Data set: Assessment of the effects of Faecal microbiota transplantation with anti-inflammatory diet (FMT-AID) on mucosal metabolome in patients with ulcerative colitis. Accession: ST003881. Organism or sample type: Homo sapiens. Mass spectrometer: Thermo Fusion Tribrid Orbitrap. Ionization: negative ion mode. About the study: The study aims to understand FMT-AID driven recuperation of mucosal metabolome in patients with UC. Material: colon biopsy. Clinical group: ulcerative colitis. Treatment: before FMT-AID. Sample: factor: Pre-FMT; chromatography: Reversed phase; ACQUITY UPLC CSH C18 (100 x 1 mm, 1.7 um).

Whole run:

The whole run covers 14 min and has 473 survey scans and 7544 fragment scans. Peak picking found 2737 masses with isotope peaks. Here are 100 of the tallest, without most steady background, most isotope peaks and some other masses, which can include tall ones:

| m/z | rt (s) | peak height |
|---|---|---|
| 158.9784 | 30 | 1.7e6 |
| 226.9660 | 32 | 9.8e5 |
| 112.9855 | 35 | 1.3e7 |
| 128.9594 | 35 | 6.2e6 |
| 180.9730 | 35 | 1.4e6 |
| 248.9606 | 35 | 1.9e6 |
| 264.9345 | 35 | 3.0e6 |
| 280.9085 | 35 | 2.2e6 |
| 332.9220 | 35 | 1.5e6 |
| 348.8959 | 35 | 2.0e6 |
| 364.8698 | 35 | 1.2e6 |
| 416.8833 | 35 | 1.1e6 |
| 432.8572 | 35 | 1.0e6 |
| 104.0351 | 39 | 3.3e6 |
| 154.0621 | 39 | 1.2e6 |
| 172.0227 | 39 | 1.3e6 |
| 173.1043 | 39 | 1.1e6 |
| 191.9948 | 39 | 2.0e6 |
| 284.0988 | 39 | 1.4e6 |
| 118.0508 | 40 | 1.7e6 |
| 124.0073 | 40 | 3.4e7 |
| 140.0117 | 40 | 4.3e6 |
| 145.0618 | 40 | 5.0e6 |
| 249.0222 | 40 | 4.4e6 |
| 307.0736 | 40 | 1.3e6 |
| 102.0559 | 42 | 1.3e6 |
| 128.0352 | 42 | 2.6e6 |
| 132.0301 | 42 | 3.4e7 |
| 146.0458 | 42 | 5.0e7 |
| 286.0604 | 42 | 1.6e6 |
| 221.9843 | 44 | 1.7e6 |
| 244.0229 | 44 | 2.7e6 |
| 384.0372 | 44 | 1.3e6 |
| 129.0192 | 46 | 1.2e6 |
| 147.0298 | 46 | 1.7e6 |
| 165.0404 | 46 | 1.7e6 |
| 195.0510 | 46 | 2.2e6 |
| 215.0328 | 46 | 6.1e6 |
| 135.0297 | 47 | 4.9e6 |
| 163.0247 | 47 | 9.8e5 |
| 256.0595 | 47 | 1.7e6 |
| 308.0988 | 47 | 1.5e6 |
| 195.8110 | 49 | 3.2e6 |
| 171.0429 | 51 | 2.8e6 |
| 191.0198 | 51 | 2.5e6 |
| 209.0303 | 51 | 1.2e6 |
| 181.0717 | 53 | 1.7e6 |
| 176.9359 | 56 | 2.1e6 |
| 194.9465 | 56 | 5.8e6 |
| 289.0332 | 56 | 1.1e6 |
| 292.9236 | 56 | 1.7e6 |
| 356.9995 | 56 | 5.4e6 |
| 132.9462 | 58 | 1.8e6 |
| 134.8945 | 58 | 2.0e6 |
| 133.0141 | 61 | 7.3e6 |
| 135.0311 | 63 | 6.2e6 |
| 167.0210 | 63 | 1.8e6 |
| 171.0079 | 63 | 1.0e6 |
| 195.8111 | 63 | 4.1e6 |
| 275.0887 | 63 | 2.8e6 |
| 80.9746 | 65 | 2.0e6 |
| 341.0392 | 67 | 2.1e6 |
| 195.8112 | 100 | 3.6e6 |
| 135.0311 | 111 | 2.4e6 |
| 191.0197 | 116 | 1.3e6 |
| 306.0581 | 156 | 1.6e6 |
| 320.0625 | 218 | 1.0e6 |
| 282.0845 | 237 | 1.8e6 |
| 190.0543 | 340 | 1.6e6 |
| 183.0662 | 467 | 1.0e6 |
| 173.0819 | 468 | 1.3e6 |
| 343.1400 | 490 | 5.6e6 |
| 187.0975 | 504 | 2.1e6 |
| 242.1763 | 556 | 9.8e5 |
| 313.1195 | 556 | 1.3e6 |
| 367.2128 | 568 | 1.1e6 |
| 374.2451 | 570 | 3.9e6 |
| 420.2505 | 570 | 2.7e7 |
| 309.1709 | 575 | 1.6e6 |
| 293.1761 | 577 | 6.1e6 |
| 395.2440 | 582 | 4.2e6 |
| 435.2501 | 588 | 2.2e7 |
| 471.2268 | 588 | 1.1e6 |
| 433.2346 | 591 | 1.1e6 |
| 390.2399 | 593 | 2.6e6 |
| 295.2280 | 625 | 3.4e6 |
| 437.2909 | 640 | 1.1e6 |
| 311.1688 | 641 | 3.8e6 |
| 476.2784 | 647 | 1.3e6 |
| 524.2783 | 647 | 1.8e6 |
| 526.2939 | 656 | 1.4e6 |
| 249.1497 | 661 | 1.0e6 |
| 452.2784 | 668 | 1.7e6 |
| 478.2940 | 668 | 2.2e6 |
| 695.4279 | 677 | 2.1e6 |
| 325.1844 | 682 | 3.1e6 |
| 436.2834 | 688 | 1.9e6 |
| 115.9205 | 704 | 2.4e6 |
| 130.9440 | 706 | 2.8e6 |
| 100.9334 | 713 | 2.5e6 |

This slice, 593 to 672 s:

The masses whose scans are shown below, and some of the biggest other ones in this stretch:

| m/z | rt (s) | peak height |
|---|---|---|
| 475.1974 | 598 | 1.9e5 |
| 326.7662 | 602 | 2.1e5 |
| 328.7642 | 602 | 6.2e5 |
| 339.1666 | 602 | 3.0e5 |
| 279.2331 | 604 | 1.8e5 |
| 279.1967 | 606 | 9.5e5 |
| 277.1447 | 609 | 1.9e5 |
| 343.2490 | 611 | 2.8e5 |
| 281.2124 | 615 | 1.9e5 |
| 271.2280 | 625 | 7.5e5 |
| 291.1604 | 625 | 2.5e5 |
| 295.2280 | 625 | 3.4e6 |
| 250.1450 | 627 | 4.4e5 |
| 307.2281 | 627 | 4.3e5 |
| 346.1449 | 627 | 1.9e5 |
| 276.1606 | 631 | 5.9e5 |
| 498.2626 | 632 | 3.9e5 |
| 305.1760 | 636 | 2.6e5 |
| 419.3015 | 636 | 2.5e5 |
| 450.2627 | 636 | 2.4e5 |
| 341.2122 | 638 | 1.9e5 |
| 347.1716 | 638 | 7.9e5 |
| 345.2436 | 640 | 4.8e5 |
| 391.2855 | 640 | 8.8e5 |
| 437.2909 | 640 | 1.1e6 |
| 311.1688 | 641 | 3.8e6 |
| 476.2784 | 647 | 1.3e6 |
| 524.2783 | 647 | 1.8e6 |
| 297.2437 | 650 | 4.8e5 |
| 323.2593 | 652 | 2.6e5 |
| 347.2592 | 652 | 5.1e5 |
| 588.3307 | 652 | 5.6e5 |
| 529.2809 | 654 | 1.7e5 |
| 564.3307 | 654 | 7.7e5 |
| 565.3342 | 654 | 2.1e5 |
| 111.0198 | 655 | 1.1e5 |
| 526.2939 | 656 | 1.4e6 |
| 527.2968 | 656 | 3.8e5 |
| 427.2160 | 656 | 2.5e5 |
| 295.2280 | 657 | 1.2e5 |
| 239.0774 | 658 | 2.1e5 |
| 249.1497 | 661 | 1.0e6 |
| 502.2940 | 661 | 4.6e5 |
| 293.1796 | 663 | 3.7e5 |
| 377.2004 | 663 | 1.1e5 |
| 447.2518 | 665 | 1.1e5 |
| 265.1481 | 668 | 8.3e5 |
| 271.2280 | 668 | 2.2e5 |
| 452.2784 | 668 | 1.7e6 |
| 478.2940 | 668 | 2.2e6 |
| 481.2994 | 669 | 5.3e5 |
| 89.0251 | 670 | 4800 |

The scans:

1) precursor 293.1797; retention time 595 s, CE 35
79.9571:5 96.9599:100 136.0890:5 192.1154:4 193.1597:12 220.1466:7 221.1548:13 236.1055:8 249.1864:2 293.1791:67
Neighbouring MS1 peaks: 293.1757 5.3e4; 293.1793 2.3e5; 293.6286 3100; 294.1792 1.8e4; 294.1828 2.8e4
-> Tentative: Myristyl sulfate (C14H30O4S, [M-H]-), C(CCCCCC)CCCCCCCOS(=O)(=O)O, or a close isomer. Chain, branch and double-bond positions are not determined. Belongs to Organic acids and derivatives > Organic sulfuric acids and derivatives.

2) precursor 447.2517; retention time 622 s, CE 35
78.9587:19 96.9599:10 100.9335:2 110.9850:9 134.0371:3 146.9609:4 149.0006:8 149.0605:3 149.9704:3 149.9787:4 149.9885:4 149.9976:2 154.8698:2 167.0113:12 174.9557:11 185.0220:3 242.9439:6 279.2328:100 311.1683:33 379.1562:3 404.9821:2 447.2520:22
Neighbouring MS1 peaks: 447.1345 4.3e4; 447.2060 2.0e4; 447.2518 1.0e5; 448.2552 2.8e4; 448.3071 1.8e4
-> Assigned product ions: 279.2328 C18H31O2-, 167.0113 C4H8O5P-, 78.9587 O3P-. [M-H]- of C22H41O7P; a weak lead is CCCCCC=CCC=CCCCCCCCC(=O)OCC(O)COP(=O)(O)OC or something close to it. Class: Glycerophospholipids. The spectrum may be mixed.
Candidates for C22H41O7P [M-H]-, with the chance of each: CCCCCC=CCC=CCCCCCCCC(=O)OCC(O)COP(=O)(O)OC, p=0.18; CCCCCC=CCC=CCCCCCCCC(=O)OC(CO)COP(=O)(O)OC (in silico), p=0.04; not listed, p=0.78

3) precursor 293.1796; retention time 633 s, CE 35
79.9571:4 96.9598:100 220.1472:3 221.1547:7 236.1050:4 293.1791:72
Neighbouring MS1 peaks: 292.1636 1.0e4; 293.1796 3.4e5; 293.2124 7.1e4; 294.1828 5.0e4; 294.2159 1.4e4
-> Fragments: 221.1547 C14H21O2-, 96.9598 HO4S-. [M-H]- of C14H30O4S; a weak lead is Myristyl sulfate, CCCCCCCCCCCCCCOS(=O)(=O)O or something close to it. Class: Organic sulfuric acids and derivatives.

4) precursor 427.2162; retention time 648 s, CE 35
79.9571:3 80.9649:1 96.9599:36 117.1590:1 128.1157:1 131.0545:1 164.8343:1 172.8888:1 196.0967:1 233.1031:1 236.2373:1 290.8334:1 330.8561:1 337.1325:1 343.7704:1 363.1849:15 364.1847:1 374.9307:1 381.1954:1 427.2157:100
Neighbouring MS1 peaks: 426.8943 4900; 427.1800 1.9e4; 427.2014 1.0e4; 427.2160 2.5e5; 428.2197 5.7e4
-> Ion C22H35O6S-, likely [M-H]- of C22H36O6S; structure open.
Candidates for C22H36O6S [M-H]-, with the chance of each: CC1(C2CCC3C2(C)CCC2C(C)(C)C(OS(=O)(=O)O)CCC23C)CCC(=O)O1, p=0.13; not listed, p=0.87

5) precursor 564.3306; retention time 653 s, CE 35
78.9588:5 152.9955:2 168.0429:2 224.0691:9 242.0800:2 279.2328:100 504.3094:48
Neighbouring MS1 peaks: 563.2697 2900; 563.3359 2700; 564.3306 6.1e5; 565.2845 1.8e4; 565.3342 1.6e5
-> lysophosphatidylcholine; LPC 18:2; C26H50NO7P; [M+HCOO]-.

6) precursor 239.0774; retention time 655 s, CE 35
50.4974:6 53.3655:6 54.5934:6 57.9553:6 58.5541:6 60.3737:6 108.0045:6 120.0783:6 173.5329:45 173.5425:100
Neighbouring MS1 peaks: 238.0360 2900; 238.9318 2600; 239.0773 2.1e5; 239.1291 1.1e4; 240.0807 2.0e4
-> Ion formula C8H15O8-; adduct and structure open. This scan alone may not settle the call. Some main peaks are unassigned, so the spectrum may be mixed.

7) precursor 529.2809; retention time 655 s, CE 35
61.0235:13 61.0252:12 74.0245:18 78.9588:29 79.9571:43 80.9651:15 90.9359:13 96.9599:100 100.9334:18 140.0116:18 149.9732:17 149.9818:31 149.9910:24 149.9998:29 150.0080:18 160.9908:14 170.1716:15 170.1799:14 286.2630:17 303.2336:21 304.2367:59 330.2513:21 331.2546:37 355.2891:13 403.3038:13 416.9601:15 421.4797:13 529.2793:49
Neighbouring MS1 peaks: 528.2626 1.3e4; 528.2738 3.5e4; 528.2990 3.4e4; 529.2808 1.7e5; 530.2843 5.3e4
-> Tentative composition C30H41O8-. This scan alone may not settle the call. Some main peaks are unassigned, so the spectrum may be mixed.

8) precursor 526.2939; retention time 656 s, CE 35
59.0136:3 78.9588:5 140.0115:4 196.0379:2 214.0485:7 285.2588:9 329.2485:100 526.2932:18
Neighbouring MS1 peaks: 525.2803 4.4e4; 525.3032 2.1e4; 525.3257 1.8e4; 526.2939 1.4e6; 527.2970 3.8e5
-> Fragments: 329.2485 C22H33O2-, 285.2588 C21H33-, 214.0485 C5H13NO6P-, 78.9588 O3P-. LPE 22:5, C27H46NO7P, [M-H]-; lysophosphatidylethanolamine by its class-specific fragments.

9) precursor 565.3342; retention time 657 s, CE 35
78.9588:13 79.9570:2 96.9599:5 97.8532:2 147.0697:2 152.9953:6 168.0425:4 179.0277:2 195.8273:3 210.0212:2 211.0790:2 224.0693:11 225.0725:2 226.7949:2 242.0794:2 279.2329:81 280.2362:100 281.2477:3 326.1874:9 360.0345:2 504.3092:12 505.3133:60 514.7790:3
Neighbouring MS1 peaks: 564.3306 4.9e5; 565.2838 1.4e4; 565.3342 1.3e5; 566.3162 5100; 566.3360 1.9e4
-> Ion formula C27H51NO9P-; adduct and structure open. What was isolated is the M+1 isotope of that ion.

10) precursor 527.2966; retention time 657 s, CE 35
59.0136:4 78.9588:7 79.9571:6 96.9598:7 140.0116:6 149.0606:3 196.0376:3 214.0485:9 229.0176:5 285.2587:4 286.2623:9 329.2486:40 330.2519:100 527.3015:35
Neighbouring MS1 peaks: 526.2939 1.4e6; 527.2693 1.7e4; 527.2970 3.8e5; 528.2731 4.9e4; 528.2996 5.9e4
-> Ion formula C27H45NO7P-; adduct and structure open. What was isolated is the M+1 isotope of that ion.

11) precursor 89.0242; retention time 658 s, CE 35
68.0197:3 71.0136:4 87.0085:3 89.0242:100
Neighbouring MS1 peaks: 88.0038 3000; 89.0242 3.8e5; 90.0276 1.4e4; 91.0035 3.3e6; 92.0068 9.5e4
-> Tentative composition C3H5O3-.

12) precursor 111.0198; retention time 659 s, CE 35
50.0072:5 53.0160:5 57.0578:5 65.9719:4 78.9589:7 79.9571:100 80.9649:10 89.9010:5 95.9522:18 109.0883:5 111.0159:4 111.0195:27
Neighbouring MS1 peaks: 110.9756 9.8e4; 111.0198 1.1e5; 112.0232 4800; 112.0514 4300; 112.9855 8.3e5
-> Reads as inorganic or metal-containing ion.

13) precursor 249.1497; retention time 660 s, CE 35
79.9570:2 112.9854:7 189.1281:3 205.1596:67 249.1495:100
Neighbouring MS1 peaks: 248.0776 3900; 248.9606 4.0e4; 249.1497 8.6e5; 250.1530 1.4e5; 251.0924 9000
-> Assigned product ions: 205.1596 C14H21O-, 189.1281 C13H17O-. Ion C15H21O3-, likely [M-H]- of C15H22O3; structure open.
Candidates for C15H22O3 [M-H]-, with the chance of each: 3,5-Di-Tert-Butyl-4-Hydroxybenzoic Acid, CC(C)(C)c1cc(C(=O)O)cc(C(C)(C)C)c1O, p=0.24; 3,5-ditert-butyl-2-hydroxybenzoic acid, CC(C)(C)c1cc(C(=O)O)c(O)c(C(C)(C)C)c1, p=0.06; not listed, p=0.70

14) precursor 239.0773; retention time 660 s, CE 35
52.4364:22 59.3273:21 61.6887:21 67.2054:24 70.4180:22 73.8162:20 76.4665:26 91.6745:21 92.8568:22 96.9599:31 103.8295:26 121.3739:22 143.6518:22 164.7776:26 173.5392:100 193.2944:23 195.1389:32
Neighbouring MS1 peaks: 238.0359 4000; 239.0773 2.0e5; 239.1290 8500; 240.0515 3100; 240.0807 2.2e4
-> Ion formula C8H15O8-; adduct and structure open. This scan alone may not settle the call. Some main peaks are unassigned, so the spectrum may be mixed.

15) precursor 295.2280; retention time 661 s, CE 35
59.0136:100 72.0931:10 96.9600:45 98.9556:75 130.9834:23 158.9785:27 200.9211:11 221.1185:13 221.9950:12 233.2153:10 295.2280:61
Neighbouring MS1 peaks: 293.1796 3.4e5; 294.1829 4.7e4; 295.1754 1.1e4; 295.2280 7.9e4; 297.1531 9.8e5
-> Ion formula C18H31O3-; adduct and structure open. This scan alone may not settle the call.

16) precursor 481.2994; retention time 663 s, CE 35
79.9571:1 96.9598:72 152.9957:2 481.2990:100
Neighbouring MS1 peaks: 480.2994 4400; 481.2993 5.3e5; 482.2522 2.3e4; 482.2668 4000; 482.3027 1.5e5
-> Ion C27H45O5S-, likely [M-H]- of C27H46O5S; structure open.
Candidates for C27H46O5S [M-H]-, with the chance of each: larsucosterol, CC(CCCC(C)(C)O)C1CCC2C3CC=C4CC(OS(=O)(=O)O)CCC4(C)C3CCC12C, p=0.45; CC(C)CCCC(C)C1CCC2C3CC4OC45CC(OS(=O)(=O)O)CCC5(C)C3CCC12C, p=0.07; hydroxycholesterol 3-sulfate, CC(C)C(O)CCC(C)C1CCC2C3CC=C4CC(OS(=O)(=O)O)CCC4(C)C3CCC12C, p=0.05; hydroxycholesterol 24-sulfate, CC(C)C(CCC(C)C1CCC2C3CC=C4CC(O)CCC4(C)C3CCC12C)OS(=O)(=O)O, p=0.04; CC(C)CCCC(C)C1CCC2C3C(O)C=C4CC(OS(=O)(=O)O)CCC4(C)C3CCC12C, p=0.04; not listed, p=0.35

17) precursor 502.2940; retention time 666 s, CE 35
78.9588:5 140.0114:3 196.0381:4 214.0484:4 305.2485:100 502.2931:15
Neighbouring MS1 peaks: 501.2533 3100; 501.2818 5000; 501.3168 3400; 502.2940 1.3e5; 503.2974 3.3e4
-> Level 3: LPE 20:3 | C25H46NO7P | [M-H]-.

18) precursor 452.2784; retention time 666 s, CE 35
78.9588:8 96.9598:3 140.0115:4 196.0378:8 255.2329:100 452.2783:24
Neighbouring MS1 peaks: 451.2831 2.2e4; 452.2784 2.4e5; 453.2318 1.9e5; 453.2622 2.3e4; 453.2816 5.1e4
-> Assigned ions: 255.2329 C16H31O2-, 196.0378 C5H11NO5P-, 78.9588 O3P-. LPE 16:0, C21H44NO7P, [M-H]-; lysophosphatidylethanolamine by its class-specific fragments.

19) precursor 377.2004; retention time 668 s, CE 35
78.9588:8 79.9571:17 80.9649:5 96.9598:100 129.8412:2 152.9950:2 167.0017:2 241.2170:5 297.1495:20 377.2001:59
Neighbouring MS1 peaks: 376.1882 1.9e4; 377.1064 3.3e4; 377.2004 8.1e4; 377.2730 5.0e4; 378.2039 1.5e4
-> Ion C18H33O6S-, likely [M-H]- of C18H34O6S; structure open.
Candidates for C18H34O6S [M-H]-, with the chance of each: 12-sulfooxyoctadec-9-enoic acid, CCCCCCC(CC=CCCCCCCCC(=O)O)OS(=O)(=O)O, p=0.35; 18-sulfooxyoctadec-9-enoic acid, O=C(O)CCCCCCCC=CCCCCCCCCOS(=O)(=O)O, p=0.06; sulfo (Z)-octadec-9-eneperoxoate, CCCCCCCCC=CCCCCCCCC(=O)OOS(=O)(=O)O, p=0.06; 2-sulfooxyoctadec-9-enoic acid, CCCCCCCCC=CCCCCCCC(OS(=O)(=O)O)C(=O)O, p=0.04; not listed, p=0.49

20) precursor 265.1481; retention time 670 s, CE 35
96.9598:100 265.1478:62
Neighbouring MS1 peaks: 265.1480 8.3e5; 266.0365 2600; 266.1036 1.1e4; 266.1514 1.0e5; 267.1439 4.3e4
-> [M-H]- of C12H26O4S: Dodecyl sulfate, CCCCCCCCCCCCOS(=O)(=O)O, or an isomer much like it. Class: Organic sulfuric acids and derivatives.

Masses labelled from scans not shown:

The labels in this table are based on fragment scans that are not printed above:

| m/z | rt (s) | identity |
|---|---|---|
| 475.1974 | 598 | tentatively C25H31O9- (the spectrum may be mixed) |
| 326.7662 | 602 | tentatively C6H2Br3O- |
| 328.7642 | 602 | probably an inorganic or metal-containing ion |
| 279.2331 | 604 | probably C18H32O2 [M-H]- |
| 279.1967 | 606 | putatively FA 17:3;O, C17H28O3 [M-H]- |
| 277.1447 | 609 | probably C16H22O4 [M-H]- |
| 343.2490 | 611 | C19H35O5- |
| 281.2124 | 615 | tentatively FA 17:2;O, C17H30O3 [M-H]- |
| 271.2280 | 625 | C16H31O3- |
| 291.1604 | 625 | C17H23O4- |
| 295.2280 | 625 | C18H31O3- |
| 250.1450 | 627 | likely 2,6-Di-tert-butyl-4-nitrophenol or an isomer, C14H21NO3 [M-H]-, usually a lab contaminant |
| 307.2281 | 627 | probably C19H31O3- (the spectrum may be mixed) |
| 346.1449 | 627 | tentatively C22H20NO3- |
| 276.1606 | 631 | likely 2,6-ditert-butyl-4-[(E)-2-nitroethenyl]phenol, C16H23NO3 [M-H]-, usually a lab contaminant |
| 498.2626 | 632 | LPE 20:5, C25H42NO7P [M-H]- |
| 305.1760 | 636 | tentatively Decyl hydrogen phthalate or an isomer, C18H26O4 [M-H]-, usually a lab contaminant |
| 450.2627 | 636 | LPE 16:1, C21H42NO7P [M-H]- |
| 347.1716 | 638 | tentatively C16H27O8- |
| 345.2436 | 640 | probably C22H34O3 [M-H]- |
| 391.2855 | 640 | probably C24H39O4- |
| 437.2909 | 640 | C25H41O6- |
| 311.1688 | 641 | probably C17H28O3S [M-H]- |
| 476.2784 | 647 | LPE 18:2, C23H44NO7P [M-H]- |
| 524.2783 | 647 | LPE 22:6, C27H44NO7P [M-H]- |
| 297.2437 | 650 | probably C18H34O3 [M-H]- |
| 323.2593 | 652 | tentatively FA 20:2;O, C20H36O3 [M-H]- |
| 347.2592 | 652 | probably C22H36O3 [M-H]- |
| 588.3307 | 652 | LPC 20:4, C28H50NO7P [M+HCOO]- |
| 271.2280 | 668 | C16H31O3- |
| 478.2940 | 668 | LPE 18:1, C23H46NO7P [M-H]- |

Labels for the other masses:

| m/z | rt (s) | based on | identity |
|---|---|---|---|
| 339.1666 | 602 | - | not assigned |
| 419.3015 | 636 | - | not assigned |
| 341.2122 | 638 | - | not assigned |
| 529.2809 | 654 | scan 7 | tentatively C30H41O8- (the spectrum may be mixed) |
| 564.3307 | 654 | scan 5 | LPC 18:2, C26H50NO7P [M+HCOO]- |
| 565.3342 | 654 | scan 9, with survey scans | probably an isotope peak of 564.3307 |
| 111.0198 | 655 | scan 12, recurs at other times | probably an inorganic or metal-containing ion (perhaps background, or a peak's tail) |
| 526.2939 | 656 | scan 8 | LPE 22:5, C27H46NO7P [M-H]- |
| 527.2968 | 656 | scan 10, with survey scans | probably an isotope peak of 526.2939 |
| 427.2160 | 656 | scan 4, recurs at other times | probably C22H36O6S [M-H]- (perhaps background, or a peak's tail) |
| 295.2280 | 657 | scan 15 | probably C18H31O3- |
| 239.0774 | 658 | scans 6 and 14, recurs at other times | probably C8H15O8- (the spectrum may be mixed) (perhaps background, or a peak's tail) |
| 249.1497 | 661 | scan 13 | probably C15H22O3 [M-H]- |
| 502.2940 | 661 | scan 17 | LPE 20:3, C25H46NO7P [M-H]- |
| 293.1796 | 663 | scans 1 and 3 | tentatively Myristyl sulfate or an isomer, C14H30O4S [M-H]-, usually a lab contaminant |
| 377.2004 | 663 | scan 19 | probably C18H34O6S [M-H]- |
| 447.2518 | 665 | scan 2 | tentatively CCCCCC=CCC=CCCCCCCCC(=O)OCC(O)COP(=O)(O)OC or an isomer, C22H41O7P [M-H]- (the spectrum may be mixed) |
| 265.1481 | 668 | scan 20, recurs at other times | Dodecyl sulfate or an isomer, C12H26O4S [M-H]-, usually a lab contaminant (perhaps background, or a peak's tail) |
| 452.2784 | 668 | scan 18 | LPE 16:0, C21H44NO7P [M-H]- |
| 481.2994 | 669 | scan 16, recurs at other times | probably C27H46O5S [M-H]- (perhaps background, or a peak's tail) |
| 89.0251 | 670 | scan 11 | tentatively C3H5O3- |